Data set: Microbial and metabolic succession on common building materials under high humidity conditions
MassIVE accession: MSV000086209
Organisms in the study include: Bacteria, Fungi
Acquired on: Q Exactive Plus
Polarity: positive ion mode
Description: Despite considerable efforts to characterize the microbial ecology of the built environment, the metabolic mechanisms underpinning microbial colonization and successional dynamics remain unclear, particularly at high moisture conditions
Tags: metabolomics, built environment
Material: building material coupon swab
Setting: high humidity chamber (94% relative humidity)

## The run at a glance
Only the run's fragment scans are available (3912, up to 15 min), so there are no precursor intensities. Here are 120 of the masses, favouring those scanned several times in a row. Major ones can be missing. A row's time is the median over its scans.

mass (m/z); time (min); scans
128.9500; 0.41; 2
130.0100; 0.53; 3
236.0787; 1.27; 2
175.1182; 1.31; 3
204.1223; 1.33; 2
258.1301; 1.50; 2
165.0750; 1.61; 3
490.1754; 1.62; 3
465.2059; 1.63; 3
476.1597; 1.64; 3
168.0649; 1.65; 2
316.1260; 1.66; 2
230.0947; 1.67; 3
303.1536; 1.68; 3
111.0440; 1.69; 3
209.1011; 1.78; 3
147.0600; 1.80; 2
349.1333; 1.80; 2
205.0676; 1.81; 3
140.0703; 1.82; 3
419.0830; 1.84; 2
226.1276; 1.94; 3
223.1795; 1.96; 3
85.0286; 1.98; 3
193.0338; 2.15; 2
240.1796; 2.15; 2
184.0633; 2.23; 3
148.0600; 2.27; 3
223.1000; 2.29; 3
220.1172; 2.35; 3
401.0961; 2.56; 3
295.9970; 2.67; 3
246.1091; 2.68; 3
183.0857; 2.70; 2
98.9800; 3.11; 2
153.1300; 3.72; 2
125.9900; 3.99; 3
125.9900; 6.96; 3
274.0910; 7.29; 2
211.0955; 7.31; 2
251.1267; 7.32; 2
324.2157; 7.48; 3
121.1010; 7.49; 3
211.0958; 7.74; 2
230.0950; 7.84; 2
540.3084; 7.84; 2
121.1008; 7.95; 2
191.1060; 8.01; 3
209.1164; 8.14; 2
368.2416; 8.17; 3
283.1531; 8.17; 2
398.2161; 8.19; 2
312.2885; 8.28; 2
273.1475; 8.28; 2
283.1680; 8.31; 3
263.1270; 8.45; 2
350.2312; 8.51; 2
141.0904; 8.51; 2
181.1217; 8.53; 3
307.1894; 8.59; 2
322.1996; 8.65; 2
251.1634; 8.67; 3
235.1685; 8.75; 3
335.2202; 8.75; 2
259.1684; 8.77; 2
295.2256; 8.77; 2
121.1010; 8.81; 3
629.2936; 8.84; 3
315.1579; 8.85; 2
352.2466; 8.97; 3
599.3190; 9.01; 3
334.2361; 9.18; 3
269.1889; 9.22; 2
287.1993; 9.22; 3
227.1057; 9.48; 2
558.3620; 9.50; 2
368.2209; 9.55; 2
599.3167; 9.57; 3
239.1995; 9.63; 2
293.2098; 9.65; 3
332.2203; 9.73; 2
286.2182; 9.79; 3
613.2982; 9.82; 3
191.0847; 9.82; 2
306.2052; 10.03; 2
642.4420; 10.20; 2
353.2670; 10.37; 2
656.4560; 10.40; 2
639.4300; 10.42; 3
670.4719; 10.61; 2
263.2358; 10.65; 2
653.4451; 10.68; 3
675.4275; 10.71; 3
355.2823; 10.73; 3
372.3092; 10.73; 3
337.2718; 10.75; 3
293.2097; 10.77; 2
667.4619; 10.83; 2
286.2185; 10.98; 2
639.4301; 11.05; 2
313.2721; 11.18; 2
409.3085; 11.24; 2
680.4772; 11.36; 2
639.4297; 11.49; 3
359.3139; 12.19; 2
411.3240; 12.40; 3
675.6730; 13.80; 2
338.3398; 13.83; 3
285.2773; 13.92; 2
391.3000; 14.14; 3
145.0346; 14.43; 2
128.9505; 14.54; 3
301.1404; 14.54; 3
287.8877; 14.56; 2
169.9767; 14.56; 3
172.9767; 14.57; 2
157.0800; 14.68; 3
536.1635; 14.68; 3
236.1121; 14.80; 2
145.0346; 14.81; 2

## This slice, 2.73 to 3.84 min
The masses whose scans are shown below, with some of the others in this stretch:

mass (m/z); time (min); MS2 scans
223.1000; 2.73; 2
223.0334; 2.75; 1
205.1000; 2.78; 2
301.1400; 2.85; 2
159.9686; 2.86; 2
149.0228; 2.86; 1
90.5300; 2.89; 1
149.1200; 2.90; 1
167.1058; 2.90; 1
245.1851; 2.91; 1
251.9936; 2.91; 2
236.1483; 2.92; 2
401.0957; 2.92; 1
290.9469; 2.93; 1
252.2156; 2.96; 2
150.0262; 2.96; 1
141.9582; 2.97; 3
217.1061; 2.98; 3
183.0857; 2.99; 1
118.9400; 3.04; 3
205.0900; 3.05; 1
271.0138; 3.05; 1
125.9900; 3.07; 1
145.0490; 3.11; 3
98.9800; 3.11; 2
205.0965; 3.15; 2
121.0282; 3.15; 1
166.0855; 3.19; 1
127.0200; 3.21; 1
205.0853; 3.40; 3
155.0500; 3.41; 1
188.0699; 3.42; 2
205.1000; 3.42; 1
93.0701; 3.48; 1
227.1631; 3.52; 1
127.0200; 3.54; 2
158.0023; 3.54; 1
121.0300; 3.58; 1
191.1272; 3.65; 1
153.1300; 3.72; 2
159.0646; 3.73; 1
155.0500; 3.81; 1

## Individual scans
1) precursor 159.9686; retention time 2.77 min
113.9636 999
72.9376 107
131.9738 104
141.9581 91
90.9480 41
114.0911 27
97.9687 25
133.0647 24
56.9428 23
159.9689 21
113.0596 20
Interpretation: Reads as inorganic or metal-containing ion. (p = 0.80)

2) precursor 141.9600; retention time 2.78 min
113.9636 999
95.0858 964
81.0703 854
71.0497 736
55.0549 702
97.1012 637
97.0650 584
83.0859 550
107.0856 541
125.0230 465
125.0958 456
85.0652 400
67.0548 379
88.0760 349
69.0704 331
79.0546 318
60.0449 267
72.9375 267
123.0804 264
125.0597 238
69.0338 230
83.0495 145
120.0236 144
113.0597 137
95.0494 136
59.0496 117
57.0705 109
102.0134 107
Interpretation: Formula: undetermined. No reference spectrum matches.

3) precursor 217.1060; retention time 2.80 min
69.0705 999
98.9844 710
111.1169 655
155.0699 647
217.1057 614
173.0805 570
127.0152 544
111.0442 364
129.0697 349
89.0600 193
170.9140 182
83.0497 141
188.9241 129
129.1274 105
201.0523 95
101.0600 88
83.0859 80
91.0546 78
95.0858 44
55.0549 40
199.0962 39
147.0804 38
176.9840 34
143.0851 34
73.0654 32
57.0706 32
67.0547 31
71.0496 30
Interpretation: Likely formula C10H16O5 ([M+H]+, ion C10H17O5+). A better scan would help confirm this. (p = 0.82).
Candidates, with the chance of each:
- 0.26 Lactone G (AA-DEG), O=C1CCCCC(=O)OCCOCCO1 as [M+H]+
- 0.08 bis(2-hydroxyethyl) hexanedioate, O=C(CCCCC(=O)OCCO)OCCO as [M+H-H2O]+
- 0.03 6-[2-(2-hydroxyethoxy)ethoxy]-6-oxohexanoic acid, O=C(O)CCCCC(=O)OCCOCCO as [M+H-H2O]+
- 0.63 none of these
Peak formulas, by exact mass:
- m/z 69.0705 C5H9+
- m/z 83.0497 C5H7O+
- m/z 83.0859 C6H11+
- m/z 89.0600 C4H9O2+
- m/z 91.0546 C7H7+
- m/z 95.0858 C7H11+
- m/z 101.0600 C5H9O2+
- m/z 111.0442 C6H7O2+
- m/z 111.1169 C8H15+
- m/z 129.1274 C8H17O+
- m/z 155.0699 C8H11O3+
- m/z 173.0805 C8H13O4+
- m/z 217.1057 C10H17O5+ (precursor)

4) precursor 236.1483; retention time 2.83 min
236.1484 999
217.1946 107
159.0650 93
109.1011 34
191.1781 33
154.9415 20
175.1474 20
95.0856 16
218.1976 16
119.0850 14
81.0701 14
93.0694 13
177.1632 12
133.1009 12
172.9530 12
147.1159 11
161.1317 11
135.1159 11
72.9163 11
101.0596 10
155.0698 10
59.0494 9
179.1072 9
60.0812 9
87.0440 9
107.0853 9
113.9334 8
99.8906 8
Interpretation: Tentative composition C10H22NO5+. A better scan would help confirm this.

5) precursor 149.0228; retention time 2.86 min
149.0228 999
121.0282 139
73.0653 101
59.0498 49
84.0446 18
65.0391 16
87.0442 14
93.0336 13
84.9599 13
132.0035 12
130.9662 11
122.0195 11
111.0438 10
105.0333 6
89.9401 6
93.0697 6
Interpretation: Composition C8H5O3+; not identified further.

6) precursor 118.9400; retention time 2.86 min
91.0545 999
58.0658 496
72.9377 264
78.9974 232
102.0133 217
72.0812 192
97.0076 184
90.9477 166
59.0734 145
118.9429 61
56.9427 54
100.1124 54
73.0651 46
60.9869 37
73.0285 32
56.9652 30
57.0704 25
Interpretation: Formula: undetermined. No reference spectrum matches.

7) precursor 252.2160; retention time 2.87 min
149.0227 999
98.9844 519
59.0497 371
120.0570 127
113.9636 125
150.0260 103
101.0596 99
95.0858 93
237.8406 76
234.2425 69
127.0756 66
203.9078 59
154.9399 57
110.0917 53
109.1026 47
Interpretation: Formula: undetermined. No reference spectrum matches.

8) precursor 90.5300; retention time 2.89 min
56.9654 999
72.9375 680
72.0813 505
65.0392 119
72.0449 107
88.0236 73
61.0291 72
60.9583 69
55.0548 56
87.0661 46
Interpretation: Formula: undetermined. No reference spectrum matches.

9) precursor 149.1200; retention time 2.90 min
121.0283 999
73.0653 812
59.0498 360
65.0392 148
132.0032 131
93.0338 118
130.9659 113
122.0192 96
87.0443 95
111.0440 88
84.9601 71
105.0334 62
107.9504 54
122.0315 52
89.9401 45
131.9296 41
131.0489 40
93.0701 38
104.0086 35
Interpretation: Formula: undetermined. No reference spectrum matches.

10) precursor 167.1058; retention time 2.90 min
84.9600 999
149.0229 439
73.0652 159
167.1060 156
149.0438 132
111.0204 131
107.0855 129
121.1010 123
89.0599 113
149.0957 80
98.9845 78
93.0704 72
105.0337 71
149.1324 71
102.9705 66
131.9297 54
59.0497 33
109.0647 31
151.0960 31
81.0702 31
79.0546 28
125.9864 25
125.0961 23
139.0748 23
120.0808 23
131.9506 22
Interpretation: Likely formula C10H14O2 ([M+H]+, ion C10H15O2+). Some main peaks are unassigned, so the spectrum may be mixed.

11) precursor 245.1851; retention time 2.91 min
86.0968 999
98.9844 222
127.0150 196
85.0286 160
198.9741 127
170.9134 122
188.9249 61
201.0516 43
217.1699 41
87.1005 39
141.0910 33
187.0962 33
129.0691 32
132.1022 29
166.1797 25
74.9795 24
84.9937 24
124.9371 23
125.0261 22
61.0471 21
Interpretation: Likely formula C12H24N2O3 ([M+H]+, ion C12H25N2O3+). (p = 0.94). Class: Carboxylic acids and derivatives.
Candidates for C12H24N2O3 [M+H]+, with the chance of each:
- 0.06 Isoleucylisoleucine, CCC(C)C(N)C(=O)NC(C(=O)O)C(C)CC
- 0.04 Leucylleucine, CC(C)CC(N)C(=O)NC(CC(C)C)C(=O)O
- 0.90 none of these
Peak formulas, by exact mass:
- m/z 85.0286 C4H5O2+
- m/z 86.0968 C5H12N+

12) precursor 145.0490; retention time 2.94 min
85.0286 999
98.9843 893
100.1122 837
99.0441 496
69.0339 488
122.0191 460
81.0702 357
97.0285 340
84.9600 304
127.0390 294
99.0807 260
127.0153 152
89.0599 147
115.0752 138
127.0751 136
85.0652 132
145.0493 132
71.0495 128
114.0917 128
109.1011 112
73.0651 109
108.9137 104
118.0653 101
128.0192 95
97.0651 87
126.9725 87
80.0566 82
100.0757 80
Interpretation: Composition C6H9O4+; not identified further.

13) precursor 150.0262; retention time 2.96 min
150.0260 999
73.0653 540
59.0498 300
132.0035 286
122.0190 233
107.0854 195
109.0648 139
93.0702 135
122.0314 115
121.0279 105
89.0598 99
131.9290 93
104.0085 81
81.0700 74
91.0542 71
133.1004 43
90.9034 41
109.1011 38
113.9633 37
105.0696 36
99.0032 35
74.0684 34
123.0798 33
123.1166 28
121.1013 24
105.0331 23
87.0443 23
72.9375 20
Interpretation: Tentative composition C8H5O3+. The selected precursor is its M+1 isotope peak.

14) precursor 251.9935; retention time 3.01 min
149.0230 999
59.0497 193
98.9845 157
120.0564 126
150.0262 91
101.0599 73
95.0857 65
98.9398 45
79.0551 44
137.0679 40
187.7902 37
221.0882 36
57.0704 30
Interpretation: Formula: undetermined. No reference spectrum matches.

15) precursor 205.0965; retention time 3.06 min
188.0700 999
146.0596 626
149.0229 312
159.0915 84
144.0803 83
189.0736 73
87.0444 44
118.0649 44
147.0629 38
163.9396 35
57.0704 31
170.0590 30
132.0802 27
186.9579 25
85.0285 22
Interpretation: Tryptophan, C11H12N2O2, [M+H]+, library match (level 2). SMILES NC(Cc1c[nH]c2ccccc12)C(=O)O The spectrum does not separate it from O=C(O)CNCc1c[nH]c2ccccc12. Compound class: Indoles and derivatives.
Peak formulas, by exact mass:
- m/z 118.0649 C8H8N+
- m/z 132.0802 C9H10N+
- m/z 144.0803 C10H10N+
- m/z 146.0596 C9H8NO+
- m/z 159.0915 C10H11N2+
- m/z 170.0590 C11H8NO+
- m/z 188.0700 C11H10NO2+

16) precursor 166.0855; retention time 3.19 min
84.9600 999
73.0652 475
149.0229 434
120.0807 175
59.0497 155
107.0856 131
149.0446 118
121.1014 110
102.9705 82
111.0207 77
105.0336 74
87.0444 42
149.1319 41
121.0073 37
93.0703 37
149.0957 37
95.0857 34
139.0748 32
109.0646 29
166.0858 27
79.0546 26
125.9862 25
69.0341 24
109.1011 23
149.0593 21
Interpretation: [M+H]+ of C9H11NO2, probably Phenylalanine, NC(Cc1ccccc1)C(=O)O. Some main peaks are unassigned, so the spectrum may be mixed.

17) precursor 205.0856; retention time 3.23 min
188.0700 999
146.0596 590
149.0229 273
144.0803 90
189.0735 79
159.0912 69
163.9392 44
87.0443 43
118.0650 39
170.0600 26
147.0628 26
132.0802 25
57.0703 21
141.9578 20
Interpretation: Composition C12H13O3+; not identified further. A better scan would help confirm this. Some main peaks are unassigned, so the spectrum may be mixed.

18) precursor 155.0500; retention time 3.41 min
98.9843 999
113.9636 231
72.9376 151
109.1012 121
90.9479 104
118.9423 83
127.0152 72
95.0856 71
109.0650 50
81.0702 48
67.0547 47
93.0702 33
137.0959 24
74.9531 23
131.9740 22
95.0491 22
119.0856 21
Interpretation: Formula: undetermined. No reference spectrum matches.

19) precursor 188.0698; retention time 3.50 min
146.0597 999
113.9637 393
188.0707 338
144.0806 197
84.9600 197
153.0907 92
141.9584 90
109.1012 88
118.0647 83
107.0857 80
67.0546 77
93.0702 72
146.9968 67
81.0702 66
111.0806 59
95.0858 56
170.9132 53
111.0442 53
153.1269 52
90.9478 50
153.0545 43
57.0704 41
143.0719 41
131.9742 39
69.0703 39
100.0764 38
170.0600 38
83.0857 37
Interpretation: Composition C11H10NO2+; not identified further. (p = 0.99).
Peak formulas, by exact mass:
- m/z 67.0546 C5H7+
- m/z 111.0442 C6H7O2+
- m/z 118.0647 C8H8N+
- m/z 144.0806 C10H10N+
- m/z 146.0597 C9H8NO+
- m/z 188.0707 C11H10NO2+ (precursor)

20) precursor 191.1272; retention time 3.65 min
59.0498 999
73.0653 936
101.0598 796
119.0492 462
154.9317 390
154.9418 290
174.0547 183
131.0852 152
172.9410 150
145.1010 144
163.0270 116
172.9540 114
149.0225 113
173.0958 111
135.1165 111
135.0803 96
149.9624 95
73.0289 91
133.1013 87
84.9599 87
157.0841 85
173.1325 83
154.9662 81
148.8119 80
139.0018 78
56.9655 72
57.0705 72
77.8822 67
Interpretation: Likely formula C9H18O4 ([M+H]+, ion C9H19O4+). (p = 0.89).
Peak formulas, by exact mass:
- m/z 57.0705 C4H9+
- m/z 59.0498 C3H7O+
- m/z 73.0289 C3H5O2+
- m/z 73.0653 C4H9O+
- m/z 101.0598 C5H9O2+

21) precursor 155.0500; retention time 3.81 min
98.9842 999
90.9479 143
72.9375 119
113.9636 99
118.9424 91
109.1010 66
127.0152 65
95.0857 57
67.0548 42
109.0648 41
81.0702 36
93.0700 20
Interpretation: Formula: undetermined. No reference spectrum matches.

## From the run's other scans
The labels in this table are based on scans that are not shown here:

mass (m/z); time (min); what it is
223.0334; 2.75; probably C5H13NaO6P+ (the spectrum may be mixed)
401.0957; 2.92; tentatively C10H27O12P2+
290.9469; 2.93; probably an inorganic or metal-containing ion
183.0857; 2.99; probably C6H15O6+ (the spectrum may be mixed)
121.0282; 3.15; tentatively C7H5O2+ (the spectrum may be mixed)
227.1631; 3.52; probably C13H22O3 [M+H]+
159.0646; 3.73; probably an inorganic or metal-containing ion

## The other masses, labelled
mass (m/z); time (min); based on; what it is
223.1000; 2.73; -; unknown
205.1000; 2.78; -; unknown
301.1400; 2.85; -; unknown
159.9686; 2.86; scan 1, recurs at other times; probably an inorganic or metal-containing ion (perhaps background, or a peak's tail)
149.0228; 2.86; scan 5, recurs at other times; probably C8H5O3+ (perhaps background, or a peak's tail)
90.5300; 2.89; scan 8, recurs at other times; unknown (perhaps background, or a peak's tail)
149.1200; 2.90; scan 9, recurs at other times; unknown (perhaps background, or a peak's tail)
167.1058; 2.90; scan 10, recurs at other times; probably C10H14O2 [M+H]+ (the spectrum may be mixed) (perhaps background, or a peak's tail)
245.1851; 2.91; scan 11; probably C12H24N2O3 [M+H]+
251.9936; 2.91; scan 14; unknown
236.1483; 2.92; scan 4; tentatively C10H22NO5+
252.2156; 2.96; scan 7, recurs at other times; unknown (perhaps background, or a peak's tail)
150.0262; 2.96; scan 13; perhaps an isotope peak of C8H5O3+
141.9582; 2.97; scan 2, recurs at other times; unknown (perhaps background, or a peak's tail)
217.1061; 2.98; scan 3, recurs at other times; probably C10H16O5 [M+H]+ (perhaps background, or a peak's tail)
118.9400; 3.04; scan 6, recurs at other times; unknown (perhaps background, or a peak's tail)
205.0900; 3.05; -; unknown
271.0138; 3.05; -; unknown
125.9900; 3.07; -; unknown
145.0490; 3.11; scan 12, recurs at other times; probably C6H9O4+ (perhaps background, or a peak's tail)
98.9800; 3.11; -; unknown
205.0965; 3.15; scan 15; putatively Tryptophan or an isomer, C11H12N2O2 [M+H]+
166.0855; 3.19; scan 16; likely Phenylalanine, C9H11NO2 [M+H]+ (the spectrum may be mixed)
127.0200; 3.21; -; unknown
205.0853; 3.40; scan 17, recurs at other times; probably C12H13O3+ (the spectrum may be mixed) (perhaps background, or a peak's tail)
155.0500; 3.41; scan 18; unknown
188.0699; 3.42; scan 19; C11H10NO2+
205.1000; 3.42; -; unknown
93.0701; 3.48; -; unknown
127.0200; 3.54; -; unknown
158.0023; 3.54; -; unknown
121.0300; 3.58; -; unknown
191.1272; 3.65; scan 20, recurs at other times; probably C9H18O4 [M+H]+ (perhaps background, or a peak's tail)
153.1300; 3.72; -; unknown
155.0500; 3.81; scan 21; unknown